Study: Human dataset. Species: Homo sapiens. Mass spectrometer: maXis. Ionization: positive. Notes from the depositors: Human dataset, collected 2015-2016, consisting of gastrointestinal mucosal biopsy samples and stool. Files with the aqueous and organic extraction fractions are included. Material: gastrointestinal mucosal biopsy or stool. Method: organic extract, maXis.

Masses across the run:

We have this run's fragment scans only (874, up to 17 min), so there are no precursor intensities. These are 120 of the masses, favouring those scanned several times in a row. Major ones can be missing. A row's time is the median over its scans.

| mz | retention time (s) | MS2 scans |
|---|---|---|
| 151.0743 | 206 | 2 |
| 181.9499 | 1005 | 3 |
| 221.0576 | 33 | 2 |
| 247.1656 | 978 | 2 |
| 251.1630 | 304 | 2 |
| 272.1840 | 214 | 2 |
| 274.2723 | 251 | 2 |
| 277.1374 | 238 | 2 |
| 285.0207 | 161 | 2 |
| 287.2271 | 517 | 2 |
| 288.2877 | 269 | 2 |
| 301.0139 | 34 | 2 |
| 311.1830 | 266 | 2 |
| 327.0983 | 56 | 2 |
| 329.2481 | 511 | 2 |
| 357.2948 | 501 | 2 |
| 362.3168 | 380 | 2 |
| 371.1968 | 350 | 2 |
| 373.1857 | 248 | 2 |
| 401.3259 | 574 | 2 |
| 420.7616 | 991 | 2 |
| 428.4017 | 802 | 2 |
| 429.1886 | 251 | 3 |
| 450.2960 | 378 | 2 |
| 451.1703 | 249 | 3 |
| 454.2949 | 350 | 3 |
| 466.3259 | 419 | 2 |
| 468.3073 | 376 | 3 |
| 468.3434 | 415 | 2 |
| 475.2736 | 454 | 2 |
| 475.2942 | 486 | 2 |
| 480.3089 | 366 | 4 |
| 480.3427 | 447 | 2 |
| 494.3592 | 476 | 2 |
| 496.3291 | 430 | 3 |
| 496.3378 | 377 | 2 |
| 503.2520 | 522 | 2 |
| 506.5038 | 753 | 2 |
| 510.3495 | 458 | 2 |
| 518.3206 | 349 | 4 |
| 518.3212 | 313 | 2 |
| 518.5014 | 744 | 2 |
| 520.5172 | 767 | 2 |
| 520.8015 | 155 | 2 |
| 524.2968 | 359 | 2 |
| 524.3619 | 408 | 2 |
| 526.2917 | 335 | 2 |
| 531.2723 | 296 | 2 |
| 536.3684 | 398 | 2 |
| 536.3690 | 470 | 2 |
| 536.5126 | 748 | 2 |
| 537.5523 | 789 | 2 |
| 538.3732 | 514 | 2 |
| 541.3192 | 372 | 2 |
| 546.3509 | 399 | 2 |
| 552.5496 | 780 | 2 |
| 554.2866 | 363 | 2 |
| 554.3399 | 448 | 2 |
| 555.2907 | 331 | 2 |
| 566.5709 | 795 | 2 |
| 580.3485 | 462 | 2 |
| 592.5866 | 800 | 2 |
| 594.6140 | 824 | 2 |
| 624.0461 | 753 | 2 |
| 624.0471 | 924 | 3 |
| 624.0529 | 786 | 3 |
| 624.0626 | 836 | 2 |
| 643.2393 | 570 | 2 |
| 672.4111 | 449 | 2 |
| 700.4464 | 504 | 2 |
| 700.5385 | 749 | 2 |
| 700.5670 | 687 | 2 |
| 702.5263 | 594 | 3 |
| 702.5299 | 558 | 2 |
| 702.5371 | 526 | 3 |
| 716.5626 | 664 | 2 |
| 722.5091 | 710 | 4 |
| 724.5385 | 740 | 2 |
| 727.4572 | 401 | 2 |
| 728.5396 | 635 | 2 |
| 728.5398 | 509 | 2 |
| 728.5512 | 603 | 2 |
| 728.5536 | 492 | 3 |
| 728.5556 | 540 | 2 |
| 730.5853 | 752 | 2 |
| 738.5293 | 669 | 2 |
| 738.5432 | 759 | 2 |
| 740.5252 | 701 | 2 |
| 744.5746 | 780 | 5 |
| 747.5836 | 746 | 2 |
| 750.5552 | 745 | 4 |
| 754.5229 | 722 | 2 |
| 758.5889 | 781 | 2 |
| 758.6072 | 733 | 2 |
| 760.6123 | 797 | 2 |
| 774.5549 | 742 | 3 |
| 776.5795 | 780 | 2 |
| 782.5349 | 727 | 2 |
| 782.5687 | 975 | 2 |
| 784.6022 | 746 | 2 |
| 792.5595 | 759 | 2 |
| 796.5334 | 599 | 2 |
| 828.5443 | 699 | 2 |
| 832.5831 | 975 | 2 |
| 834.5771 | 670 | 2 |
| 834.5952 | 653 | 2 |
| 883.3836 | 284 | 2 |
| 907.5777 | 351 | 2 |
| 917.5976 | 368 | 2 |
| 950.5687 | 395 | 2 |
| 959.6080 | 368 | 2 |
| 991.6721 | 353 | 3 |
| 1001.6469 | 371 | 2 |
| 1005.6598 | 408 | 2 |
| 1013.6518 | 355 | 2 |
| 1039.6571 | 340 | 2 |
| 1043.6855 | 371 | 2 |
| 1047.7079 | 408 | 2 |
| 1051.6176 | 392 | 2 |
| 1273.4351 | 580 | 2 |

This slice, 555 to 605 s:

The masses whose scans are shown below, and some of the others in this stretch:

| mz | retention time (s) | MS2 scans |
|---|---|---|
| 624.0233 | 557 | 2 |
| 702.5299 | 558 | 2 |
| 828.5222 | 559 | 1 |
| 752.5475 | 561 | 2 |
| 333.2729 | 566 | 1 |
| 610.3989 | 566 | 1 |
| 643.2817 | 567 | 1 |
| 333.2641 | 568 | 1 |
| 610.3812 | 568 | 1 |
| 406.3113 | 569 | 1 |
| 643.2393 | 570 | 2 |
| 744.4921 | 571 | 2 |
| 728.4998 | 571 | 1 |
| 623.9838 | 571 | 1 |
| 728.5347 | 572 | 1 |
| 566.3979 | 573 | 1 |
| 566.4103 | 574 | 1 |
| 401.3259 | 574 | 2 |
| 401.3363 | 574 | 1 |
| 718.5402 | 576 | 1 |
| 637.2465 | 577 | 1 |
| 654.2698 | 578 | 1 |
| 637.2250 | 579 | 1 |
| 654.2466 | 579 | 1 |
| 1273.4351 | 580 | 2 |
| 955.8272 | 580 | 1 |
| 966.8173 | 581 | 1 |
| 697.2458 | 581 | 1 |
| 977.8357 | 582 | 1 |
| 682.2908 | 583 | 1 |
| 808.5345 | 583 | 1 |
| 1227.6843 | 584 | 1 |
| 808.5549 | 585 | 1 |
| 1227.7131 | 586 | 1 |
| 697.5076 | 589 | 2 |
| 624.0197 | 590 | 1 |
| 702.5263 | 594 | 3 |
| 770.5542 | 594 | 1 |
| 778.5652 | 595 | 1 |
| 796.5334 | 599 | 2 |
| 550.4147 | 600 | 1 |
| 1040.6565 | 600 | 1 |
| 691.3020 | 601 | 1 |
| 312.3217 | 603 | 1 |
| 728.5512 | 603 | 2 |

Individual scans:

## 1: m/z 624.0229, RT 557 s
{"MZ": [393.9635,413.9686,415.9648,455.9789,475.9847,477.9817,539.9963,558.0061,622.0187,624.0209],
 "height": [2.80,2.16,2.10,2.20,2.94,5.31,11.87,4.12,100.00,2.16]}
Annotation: Reads as inorganic or metal-containing ion. This scan alone may not settle the call.

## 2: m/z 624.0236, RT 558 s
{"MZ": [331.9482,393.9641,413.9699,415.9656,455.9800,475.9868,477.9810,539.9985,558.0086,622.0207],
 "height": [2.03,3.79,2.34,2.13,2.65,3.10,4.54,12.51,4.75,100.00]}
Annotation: Reads as inorganic or metal-containing ion.

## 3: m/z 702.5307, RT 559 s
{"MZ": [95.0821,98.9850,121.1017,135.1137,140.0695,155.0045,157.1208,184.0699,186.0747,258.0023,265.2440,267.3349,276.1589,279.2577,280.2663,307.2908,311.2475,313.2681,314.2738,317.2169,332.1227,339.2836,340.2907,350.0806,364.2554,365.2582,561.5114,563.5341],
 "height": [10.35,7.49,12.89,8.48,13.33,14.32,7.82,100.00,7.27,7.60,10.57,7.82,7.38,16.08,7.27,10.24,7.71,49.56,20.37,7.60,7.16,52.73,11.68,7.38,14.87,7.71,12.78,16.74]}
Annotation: Mass differences fit C2H8NO4P to 561.5114. Small ions: 121.1017 C9H13+.

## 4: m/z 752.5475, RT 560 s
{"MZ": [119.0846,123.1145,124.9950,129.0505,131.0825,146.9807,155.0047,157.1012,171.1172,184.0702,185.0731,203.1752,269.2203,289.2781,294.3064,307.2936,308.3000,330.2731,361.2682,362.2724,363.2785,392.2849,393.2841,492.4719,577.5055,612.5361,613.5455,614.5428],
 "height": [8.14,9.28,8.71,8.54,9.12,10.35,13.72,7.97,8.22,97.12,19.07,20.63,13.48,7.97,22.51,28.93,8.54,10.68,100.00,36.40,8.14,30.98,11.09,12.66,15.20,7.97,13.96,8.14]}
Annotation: Small ions: 171.1172 C13H15+, 157.1012 C12H13+, 119.0846 C9H11+.

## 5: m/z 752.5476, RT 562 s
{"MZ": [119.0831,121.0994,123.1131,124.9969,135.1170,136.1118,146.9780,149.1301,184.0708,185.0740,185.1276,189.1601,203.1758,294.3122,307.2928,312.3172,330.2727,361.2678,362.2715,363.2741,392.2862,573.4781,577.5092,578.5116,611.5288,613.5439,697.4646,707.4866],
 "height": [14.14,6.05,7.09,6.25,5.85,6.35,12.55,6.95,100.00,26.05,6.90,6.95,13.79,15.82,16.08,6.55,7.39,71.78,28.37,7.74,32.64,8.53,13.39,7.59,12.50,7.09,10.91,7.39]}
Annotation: Mass differences fit C2H8NO4P to 611.5288. Small ions: 136.1118 C9H14N+, 135.1170 C10H15+.

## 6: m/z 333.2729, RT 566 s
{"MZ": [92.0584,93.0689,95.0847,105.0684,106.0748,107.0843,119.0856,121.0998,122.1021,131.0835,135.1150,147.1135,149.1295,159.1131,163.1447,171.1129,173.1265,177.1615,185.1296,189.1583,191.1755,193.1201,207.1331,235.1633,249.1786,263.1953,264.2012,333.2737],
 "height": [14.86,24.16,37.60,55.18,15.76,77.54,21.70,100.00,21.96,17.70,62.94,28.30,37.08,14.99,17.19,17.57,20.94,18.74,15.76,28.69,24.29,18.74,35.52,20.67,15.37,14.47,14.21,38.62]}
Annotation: Small ions: 119.0856 C9H11+, 95.0847 C7H11+. Tentative formulas, best first: C17H37N2O4+, score 0.08.

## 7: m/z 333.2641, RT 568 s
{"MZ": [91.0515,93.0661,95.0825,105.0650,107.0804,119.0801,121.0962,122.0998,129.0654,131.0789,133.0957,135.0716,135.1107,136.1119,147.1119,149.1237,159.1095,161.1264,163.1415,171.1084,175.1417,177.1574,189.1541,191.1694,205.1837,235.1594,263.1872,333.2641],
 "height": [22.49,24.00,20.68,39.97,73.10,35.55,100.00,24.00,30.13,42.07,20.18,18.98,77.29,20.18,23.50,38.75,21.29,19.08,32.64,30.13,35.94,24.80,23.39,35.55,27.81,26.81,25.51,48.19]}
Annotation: Small ions: 133.0957 C5H13N2O2+, 121.0962 C4H13N2O2+, 119.0801 C4H11N2O2+, 107.0804 C3H11N2O2+, 105.0650 C3H9N2O2+.

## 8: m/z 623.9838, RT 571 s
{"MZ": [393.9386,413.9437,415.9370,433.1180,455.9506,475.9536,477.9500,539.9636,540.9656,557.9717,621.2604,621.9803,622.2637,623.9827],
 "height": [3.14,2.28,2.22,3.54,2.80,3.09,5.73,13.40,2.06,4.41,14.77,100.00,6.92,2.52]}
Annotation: Reads as inorganic or metal-containing ion.

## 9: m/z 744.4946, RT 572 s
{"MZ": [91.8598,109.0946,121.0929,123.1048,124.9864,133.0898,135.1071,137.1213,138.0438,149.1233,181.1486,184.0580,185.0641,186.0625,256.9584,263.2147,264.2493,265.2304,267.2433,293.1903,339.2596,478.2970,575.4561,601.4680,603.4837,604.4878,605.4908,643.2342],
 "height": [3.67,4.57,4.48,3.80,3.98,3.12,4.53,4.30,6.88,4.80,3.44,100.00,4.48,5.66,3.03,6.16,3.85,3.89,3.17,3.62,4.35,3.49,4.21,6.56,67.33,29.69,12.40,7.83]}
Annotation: Tentative composition C43H71NO7P+.

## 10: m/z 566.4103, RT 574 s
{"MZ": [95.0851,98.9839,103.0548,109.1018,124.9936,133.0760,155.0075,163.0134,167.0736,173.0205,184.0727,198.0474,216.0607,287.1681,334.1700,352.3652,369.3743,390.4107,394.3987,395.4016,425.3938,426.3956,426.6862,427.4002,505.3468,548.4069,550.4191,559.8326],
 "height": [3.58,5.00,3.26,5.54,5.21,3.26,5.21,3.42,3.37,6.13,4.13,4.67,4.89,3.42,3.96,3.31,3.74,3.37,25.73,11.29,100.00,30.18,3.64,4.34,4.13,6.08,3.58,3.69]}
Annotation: Mass differences fit C2H8NO4P to 425.3938. Small ions: 109.1018 C8H13+.

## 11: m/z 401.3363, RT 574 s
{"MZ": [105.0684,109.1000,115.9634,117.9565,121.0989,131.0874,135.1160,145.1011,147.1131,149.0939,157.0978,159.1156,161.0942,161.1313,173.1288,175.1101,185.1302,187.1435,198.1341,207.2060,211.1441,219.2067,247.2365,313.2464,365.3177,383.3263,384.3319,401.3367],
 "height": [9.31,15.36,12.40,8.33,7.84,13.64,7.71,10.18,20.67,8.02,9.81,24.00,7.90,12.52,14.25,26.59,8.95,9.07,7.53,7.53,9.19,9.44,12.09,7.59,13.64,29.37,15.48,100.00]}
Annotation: Tentative composition C22H45N2O4+. The call may need more than this one scan.
Annotated peaks:
  105.0684 = C8H9+
  109.1000 = C8H13+
  135.1160 = C10H15+
  145.1011 = C11H13+
  147.1131 = C6H15N2O2+
  159.1156 = C12H15+
  161.0942 = C11H13O+
  161.1313 = C12H17+
  173.1288 = C8H17N2O2+
  175.1101 = C12H15O+
  185.1302 = C14H17+
  187.1435 = C9H19N2O2+
  211.1441 = C11H19N2O2+
  219.2067 = C11H27N2O2+
  247.2365 = C13H31N2O2+
  313.2464 = C17H33N2O3+ loss of C5H12O
  383.3263 = C22H43N2O3+ loss of H2O
  401.3367 = precursor
Structure candidates for C22H44N2O4 [M+H]+, most likely first:
  0.29 CCCCCCCCCCCCCCCC(=O)NCCN(CCO)CC(=O)O
  0.71 none of these

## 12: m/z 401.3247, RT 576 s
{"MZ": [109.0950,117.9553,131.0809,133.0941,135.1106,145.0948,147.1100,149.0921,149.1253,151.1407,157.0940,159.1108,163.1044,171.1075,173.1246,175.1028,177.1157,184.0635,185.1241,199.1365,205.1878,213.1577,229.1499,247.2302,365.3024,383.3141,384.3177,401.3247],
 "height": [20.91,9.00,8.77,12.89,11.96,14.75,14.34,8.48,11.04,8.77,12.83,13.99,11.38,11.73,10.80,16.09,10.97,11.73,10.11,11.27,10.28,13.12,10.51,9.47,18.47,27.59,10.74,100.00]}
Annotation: Mass differences fit H2O to 383.3141, 2 H2O to 365.3024.

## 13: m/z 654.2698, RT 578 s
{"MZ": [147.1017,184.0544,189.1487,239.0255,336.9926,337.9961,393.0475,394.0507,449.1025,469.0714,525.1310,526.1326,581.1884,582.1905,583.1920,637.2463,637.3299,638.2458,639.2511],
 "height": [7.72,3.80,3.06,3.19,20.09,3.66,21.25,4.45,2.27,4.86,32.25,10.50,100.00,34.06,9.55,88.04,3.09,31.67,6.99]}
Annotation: Tentative formulas, best first: C26H44N3O16+, score 0.55. Under C26H44N3O16+: assigned product ions: 637.2463 C26H41N2O16+, 393.0475 C10H17O16+, 147.1017 C7H15O3+.

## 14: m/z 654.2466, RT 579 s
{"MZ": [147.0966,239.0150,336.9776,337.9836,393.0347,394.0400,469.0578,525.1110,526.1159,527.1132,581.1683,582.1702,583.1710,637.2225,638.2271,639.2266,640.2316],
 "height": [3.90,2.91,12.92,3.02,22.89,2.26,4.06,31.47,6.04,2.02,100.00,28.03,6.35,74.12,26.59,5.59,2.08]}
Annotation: No confident match or formula.

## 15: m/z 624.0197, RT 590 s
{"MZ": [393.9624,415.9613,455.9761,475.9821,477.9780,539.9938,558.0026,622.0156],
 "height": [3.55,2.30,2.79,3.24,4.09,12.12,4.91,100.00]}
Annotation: Reads as inorganic or metal-containing ion.

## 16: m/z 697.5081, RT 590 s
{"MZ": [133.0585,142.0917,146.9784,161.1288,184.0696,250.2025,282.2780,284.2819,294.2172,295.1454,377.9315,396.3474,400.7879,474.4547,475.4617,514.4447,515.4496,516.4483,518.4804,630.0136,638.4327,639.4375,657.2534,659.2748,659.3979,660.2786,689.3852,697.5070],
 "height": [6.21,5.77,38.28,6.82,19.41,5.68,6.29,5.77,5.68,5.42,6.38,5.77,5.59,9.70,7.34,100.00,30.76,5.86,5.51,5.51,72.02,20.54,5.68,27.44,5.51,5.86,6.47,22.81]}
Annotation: Mass differences fit C3H9N to 638.4327.

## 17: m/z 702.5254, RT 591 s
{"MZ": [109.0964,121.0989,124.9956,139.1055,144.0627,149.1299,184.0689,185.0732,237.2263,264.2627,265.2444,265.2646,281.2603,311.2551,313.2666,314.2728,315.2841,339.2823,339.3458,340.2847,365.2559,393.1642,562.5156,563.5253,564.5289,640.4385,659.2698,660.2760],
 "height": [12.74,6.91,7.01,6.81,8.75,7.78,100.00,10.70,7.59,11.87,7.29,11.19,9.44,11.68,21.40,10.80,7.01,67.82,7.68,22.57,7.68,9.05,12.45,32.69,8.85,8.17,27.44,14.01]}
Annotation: Unassigned.

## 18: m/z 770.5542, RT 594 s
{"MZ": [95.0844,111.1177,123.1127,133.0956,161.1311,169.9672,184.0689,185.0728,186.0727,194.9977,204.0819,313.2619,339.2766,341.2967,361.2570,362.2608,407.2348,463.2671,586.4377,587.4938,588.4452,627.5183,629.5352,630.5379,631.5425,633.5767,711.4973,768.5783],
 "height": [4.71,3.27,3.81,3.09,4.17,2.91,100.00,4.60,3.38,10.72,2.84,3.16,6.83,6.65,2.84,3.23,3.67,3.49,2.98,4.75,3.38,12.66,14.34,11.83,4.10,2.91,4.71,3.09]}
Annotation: Tentative composition C44H77NNaO8+. This ion alone may not settle the call.
Annotated peaks:
  95.0844 = C7H11+
  161.1311 = C12H17+
  587.4938 = C36H68NaO4+

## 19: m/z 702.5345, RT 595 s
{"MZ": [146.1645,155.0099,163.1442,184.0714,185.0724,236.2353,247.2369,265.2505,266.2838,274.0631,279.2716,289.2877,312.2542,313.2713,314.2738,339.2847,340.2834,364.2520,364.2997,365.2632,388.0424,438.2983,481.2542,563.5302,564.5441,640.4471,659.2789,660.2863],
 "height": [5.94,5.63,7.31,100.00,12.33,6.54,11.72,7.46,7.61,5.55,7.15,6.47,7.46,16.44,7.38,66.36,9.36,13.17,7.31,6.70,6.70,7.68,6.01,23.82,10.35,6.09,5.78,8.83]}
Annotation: Small ions: 146.1645 C7H20N3+.

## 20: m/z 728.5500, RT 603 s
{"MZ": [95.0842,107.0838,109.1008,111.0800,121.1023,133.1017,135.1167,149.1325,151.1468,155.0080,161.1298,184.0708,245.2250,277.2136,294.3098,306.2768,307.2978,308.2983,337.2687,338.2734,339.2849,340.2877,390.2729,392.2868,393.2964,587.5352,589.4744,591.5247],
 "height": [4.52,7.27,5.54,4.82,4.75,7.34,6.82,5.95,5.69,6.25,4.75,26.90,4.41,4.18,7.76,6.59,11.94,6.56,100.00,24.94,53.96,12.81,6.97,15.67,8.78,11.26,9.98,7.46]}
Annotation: Small ions: 149.1325 C11H17+, 135.1167 C10H15+, 133.1017 C10H13+, 109.1008 C8H13+.

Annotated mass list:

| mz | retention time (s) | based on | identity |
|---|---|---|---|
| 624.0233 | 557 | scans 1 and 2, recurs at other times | probably an inorganic or metal-containing ion (perhaps background, or a peak's tail) |
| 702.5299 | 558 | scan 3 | no label |
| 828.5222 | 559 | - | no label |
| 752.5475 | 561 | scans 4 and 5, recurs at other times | no label (perhaps background, or a peak's tail) |
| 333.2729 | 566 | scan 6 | no label |
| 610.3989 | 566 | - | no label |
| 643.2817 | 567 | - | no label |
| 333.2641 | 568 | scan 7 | no label |
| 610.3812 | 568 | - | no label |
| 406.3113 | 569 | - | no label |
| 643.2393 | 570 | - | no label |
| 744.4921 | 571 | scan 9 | tentatively C43H71NO7P+ |
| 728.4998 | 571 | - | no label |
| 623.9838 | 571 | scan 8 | probably an inorganic or metal-containing ion |
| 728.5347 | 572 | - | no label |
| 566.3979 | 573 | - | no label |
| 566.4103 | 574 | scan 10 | no label |
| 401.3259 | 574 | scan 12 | no label |
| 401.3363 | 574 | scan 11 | tentatively C22H45N2O4+ |
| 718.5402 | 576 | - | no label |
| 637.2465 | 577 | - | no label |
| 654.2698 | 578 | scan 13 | no label |
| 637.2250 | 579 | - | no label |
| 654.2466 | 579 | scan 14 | no label |
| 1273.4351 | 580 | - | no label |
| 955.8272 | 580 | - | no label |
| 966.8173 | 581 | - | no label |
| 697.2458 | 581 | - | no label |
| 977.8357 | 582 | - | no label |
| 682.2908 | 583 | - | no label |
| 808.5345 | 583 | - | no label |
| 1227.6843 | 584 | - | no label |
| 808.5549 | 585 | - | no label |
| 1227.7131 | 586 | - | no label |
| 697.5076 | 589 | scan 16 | no label |
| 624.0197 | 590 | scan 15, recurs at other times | probably an inorganic or metal-containing ion (perhaps background, or a peak's tail) |
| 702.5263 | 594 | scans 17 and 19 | no label |
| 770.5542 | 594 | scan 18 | tentatively C44H77NNaO8+ |
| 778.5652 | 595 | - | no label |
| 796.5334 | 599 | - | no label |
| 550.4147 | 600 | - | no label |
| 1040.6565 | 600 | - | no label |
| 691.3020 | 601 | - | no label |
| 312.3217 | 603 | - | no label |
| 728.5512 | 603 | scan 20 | no label |